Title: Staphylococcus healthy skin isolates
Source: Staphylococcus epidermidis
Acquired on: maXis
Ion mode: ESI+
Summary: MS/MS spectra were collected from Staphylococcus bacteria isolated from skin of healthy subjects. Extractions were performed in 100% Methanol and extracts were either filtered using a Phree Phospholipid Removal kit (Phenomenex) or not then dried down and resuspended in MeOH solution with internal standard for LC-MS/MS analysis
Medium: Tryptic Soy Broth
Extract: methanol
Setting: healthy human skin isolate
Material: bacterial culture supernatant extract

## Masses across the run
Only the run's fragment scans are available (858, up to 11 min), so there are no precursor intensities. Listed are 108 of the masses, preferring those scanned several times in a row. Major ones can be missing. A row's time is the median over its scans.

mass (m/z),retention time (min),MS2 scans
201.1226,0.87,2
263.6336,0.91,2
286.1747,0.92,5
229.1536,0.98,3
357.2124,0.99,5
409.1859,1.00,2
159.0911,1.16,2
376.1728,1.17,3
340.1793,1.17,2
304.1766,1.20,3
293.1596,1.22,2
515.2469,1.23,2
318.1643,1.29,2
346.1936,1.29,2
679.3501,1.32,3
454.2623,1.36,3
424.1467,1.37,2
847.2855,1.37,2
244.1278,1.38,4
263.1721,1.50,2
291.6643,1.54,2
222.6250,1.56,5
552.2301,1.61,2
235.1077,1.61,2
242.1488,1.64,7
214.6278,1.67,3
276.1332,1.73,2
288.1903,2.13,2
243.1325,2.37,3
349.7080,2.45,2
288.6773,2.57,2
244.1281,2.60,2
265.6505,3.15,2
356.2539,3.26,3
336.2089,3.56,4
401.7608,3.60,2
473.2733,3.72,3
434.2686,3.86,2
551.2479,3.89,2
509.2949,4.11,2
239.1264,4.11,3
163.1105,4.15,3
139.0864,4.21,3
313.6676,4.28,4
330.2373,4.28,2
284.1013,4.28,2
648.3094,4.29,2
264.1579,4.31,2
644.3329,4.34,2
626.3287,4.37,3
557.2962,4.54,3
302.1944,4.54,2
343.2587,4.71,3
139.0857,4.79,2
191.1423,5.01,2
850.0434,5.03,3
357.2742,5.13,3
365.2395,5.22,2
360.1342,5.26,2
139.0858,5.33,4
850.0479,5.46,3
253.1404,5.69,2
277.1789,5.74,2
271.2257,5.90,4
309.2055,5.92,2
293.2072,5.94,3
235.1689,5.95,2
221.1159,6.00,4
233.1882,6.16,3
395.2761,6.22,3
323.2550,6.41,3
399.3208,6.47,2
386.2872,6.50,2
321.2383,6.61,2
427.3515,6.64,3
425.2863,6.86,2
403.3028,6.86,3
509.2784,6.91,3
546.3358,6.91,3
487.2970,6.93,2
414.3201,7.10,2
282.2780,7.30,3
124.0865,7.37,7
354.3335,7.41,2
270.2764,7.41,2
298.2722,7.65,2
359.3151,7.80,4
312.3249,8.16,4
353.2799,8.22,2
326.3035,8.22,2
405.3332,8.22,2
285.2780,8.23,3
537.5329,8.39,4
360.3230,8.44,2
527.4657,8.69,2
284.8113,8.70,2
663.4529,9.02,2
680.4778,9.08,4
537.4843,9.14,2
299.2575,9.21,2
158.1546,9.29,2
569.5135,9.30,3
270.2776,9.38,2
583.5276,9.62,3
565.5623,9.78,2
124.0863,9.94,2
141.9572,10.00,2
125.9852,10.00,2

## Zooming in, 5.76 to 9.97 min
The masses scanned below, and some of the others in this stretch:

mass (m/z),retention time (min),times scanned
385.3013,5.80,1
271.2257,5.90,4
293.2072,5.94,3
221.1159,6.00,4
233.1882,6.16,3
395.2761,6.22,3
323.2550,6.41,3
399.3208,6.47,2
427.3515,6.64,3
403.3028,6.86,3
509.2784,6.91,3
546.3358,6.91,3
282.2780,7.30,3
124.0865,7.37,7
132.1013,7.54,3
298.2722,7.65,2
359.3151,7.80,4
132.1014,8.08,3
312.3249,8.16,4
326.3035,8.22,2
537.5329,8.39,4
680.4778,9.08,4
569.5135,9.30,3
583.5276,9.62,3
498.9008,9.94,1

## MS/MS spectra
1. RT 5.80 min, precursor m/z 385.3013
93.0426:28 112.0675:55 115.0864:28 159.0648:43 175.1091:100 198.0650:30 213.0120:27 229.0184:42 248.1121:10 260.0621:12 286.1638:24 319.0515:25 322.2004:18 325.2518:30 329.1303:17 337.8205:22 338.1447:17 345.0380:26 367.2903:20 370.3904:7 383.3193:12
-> Ion formula probably C21H41N2O4+. This scan alone may not settle the call.

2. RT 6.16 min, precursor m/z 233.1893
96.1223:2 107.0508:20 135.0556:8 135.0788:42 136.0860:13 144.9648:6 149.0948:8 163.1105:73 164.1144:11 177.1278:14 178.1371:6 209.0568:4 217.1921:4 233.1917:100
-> Ion formula C16H25O+; adduct and structure open.
Assigned peaks:
107.0508 C7H7O+ (C9H18 lost)
135.0788 C9H11O+ (C7H14 lost)
149.0948 C10H13O+ (C6H12 lost)
163.1105 C11H15O+ (C5H10 lost)
177.1278 C12H17O+ (C4H8 lost)
233.1917 C16H25O+ (precursor)

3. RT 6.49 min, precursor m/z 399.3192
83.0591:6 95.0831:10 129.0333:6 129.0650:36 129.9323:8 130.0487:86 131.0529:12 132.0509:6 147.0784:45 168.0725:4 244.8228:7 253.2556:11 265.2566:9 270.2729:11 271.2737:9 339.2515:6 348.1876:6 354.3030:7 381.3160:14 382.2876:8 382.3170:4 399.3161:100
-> C22H43N2O4+; most likely C22H42N2O4 as [M+H]+. No structure assigned. Likely class: Carboxylic acids and derivatives.
Ranked candidates for C22H42N2O4 [M+H]+:
5-amino-2-(heptadecanoylamino)-5-oxopentanoic acid, CCCCCCCCCCCCCCCCC(=O)NC(CCC(N)=O)C(=O)O (in silico) (0.12)
none of these (0.88)
Assigned peaks:
83.0591 C4H7N2+
129.0333 C9H5O+
129.0650 C5H9N2O2+
130.0487 C5H8NO3+
147.0784 C10H11O+
271.2737 C16H35N2O+ (C6H8O3 lost)
339.2515 C20H35O4+ (C2H8N2 lost)
354.3030 C21H40NO3+ (CH3NO lost)

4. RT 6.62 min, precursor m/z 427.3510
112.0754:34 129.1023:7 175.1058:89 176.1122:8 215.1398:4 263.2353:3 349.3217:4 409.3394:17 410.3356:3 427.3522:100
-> C24H47N2O4+; most likely C24H46N2O4 as [M+H]+. No structure assigned. Likely class: Carboxylic acids and derivatives.
Ranked candidates for C24H46N2O4 [M+H]+:
CCCCCCCCCCCCCCCCC(=O)NC(CCCNC(C)=O)C(=O)O (in silico) (0.16)
CCCCCCCCCCCCCCCCC(=O)NCCCC(NC(C)=O)C(=O)O (in silico) (0.07)
none of these (0.77)
Assigned peaks:
112.0754 C6H10NO+
129.1023 C6H13N2O+
175.1058 C7H15N2O3+
215.1398 C10H19N2O3+
349.3217 C22H41N2O+ (C2H6O3 lost)
409.3394 C24H45N2O3+ (H2O lost)
427.3522 C24H47N2O4+ (precursor)

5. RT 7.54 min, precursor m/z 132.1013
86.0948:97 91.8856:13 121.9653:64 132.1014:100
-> C6H14NO2+; most likely C6H13NO2 as [M+H]+. No structure assigned. Likely class: Carboxylic acids and derivatives.
Ranked candidates for C6H13NO2 [M+H]+:
Isoleucine, CCC(C)C(N)C(=O)O (0.27)
Leucine, CC(C)CC(N)C(=O)O (0.05)
none of these (0.68)
Assigned peaks:
86.0948 C5H12N+ (CH2O2 lost)
132.1014 C6H14NO2+ (precursor)

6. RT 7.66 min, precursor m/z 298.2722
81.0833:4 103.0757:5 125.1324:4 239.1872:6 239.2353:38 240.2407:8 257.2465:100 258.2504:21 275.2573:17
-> Ion formula C18H36NO2+; adduct and structure open.
Assigned peaks:
103.0757 C5H11O2+ (C13H25N lost)
125.1324 C9H17+ (C9H19NO2 lost)
239.2353 C16H31O+ (C2H5NO lost)
257.2465 C16H33O2+ (C2H3N lost)

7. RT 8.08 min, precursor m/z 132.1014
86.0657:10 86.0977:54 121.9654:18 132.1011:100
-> C6H14NO2+; most likely C6H13NO2 as [M+H]+. No structure assigned. Likely class: Carboxylic acids and derivatives.
Ranked candidates for C6H13NO2 [M+H]+:
Isoleucine, CCC(C)C(N)C(=O)O (0.27)
Leucine, CC(C)CC(N)C(=O)O (0.05)
none of these (0.68)
Assigned peaks:
86.0977 C5H12N+ (CH2O2 lost)
132.1011 C6H14NO2+ (precursor)

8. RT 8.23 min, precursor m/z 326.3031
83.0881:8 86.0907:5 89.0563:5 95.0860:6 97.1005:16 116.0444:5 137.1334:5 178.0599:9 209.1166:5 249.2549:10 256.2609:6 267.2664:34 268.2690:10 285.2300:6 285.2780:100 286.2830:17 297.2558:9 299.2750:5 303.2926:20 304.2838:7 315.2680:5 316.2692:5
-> Ion formula C20H40NO2+; adduct and structure open.
Assigned peaks:
95.0860 C7H11+
97.1005 C7H13+
137.1334 C10H17+ (C10H23NO2 lost)
249.2549 C18H33+ (C2H7NO2 lost)
256.2609 C16H34NO+ (C4H6O lost)
267.2664 C18H35O+ (C2H5NO lost)
285.2780 C18H37O2+ (C2H3N lost)

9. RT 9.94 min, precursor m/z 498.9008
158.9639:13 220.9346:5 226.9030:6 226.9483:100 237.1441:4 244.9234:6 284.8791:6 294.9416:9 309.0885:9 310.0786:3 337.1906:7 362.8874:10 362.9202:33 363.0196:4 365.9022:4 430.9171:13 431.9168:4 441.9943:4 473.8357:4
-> Reads as salt cluster ion.

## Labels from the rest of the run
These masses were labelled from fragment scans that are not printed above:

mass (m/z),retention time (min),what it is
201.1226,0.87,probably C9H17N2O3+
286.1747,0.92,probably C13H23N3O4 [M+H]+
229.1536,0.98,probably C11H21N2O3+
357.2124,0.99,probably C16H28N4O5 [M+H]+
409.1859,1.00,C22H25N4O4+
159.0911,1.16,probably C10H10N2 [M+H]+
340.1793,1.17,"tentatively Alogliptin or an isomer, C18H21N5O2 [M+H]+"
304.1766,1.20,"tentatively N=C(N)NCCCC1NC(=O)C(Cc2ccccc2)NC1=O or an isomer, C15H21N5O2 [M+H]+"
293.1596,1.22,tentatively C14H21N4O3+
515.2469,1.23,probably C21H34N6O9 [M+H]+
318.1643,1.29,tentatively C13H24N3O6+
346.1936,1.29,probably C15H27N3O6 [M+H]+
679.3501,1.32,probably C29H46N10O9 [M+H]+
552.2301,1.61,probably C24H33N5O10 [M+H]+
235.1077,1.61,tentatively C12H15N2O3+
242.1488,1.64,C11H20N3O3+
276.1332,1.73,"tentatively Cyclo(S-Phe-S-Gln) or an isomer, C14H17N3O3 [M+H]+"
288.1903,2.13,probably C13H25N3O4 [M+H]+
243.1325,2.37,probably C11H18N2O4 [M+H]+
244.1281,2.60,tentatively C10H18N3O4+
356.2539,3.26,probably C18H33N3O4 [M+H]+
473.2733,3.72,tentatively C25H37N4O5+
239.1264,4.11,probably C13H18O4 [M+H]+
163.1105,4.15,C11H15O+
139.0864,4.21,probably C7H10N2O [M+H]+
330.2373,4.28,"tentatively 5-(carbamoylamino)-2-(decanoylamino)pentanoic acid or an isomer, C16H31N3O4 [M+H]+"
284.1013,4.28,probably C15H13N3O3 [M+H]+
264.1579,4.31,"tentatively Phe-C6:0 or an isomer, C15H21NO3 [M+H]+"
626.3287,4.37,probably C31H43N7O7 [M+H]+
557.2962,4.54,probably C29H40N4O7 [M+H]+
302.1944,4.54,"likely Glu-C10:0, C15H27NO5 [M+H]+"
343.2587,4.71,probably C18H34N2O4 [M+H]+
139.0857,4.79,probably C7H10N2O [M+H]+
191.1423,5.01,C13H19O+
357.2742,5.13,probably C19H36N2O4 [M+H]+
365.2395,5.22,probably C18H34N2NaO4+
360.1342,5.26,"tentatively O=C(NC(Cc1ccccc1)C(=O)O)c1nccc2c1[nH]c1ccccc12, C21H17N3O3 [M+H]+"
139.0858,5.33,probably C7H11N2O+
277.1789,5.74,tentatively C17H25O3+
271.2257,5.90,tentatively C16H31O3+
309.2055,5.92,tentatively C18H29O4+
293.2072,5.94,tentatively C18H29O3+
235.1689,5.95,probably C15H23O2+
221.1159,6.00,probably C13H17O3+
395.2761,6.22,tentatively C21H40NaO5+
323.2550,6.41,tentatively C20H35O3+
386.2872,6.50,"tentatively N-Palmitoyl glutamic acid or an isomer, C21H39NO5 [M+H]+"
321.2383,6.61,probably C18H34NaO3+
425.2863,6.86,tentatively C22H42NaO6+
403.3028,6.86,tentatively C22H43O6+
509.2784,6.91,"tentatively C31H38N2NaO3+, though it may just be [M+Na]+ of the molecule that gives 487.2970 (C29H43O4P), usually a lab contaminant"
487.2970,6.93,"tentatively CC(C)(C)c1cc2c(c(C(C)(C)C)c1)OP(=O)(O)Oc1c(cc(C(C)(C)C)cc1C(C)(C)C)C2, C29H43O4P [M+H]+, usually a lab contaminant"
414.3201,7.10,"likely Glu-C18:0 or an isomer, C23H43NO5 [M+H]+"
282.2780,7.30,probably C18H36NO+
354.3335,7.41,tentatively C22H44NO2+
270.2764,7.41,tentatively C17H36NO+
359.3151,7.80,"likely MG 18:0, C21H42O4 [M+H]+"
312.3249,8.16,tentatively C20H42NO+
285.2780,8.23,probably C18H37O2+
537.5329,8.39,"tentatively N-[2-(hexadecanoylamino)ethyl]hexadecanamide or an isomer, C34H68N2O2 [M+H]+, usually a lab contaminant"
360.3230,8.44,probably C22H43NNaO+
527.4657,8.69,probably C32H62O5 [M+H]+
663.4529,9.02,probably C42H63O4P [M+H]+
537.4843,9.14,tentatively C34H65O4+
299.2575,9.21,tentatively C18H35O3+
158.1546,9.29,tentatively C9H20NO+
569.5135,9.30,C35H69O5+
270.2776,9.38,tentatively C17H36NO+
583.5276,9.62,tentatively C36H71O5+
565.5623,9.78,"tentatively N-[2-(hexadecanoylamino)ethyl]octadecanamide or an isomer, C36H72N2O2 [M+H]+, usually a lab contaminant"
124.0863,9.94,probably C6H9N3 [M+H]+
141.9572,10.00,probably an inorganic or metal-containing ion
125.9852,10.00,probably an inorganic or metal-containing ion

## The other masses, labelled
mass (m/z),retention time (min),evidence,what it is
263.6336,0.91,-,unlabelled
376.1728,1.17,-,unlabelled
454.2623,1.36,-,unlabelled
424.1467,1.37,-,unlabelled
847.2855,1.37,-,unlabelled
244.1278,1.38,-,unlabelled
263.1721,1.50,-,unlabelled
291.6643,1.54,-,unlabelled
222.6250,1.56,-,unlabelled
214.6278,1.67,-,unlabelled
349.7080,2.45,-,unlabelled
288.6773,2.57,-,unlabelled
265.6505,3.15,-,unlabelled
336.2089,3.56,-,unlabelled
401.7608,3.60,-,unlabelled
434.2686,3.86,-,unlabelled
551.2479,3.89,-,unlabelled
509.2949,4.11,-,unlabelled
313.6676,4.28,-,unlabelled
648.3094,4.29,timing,probably [M+Na]+ of the molecule that gives 626.3287 (C31H43N7O7)
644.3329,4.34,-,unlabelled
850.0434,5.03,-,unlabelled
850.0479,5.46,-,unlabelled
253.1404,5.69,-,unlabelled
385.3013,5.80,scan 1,tentatively C21H41N2O4+
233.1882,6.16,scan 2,C16H25O+
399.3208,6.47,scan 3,probably C22H42N2O4 [M+H]+
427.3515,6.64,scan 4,probably C24H46N2O4 [M+H]+
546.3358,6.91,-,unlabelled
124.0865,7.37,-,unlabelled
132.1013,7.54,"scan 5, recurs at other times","probably C6H13NO2 [M+H]+ (perhaps background, or a peak's tail)"
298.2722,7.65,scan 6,C18H36NO2+
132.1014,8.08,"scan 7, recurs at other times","probably C6H13NO2 [M+H]+ (perhaps background, or a peak's tail)"
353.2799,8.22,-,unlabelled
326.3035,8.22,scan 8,C20H40NO2+
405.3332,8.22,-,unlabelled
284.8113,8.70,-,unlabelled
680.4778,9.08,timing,probably [M+NH4]+ of the molecule that gives 663.4529 (C42H63O4P)
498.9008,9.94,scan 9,probably a salt cluster ion

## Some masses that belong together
- At 4.37 min, 2 masses probably come from one molecule, C31H43N7O7: 626.3287 [M+H]+ and 648.3094 [M+Na]+.
- At 9.02 min, 2 masses probably come from one molecule, C42H63O4P: 663.4529 [M+H]+ and 680.4778 [M+NH4]+.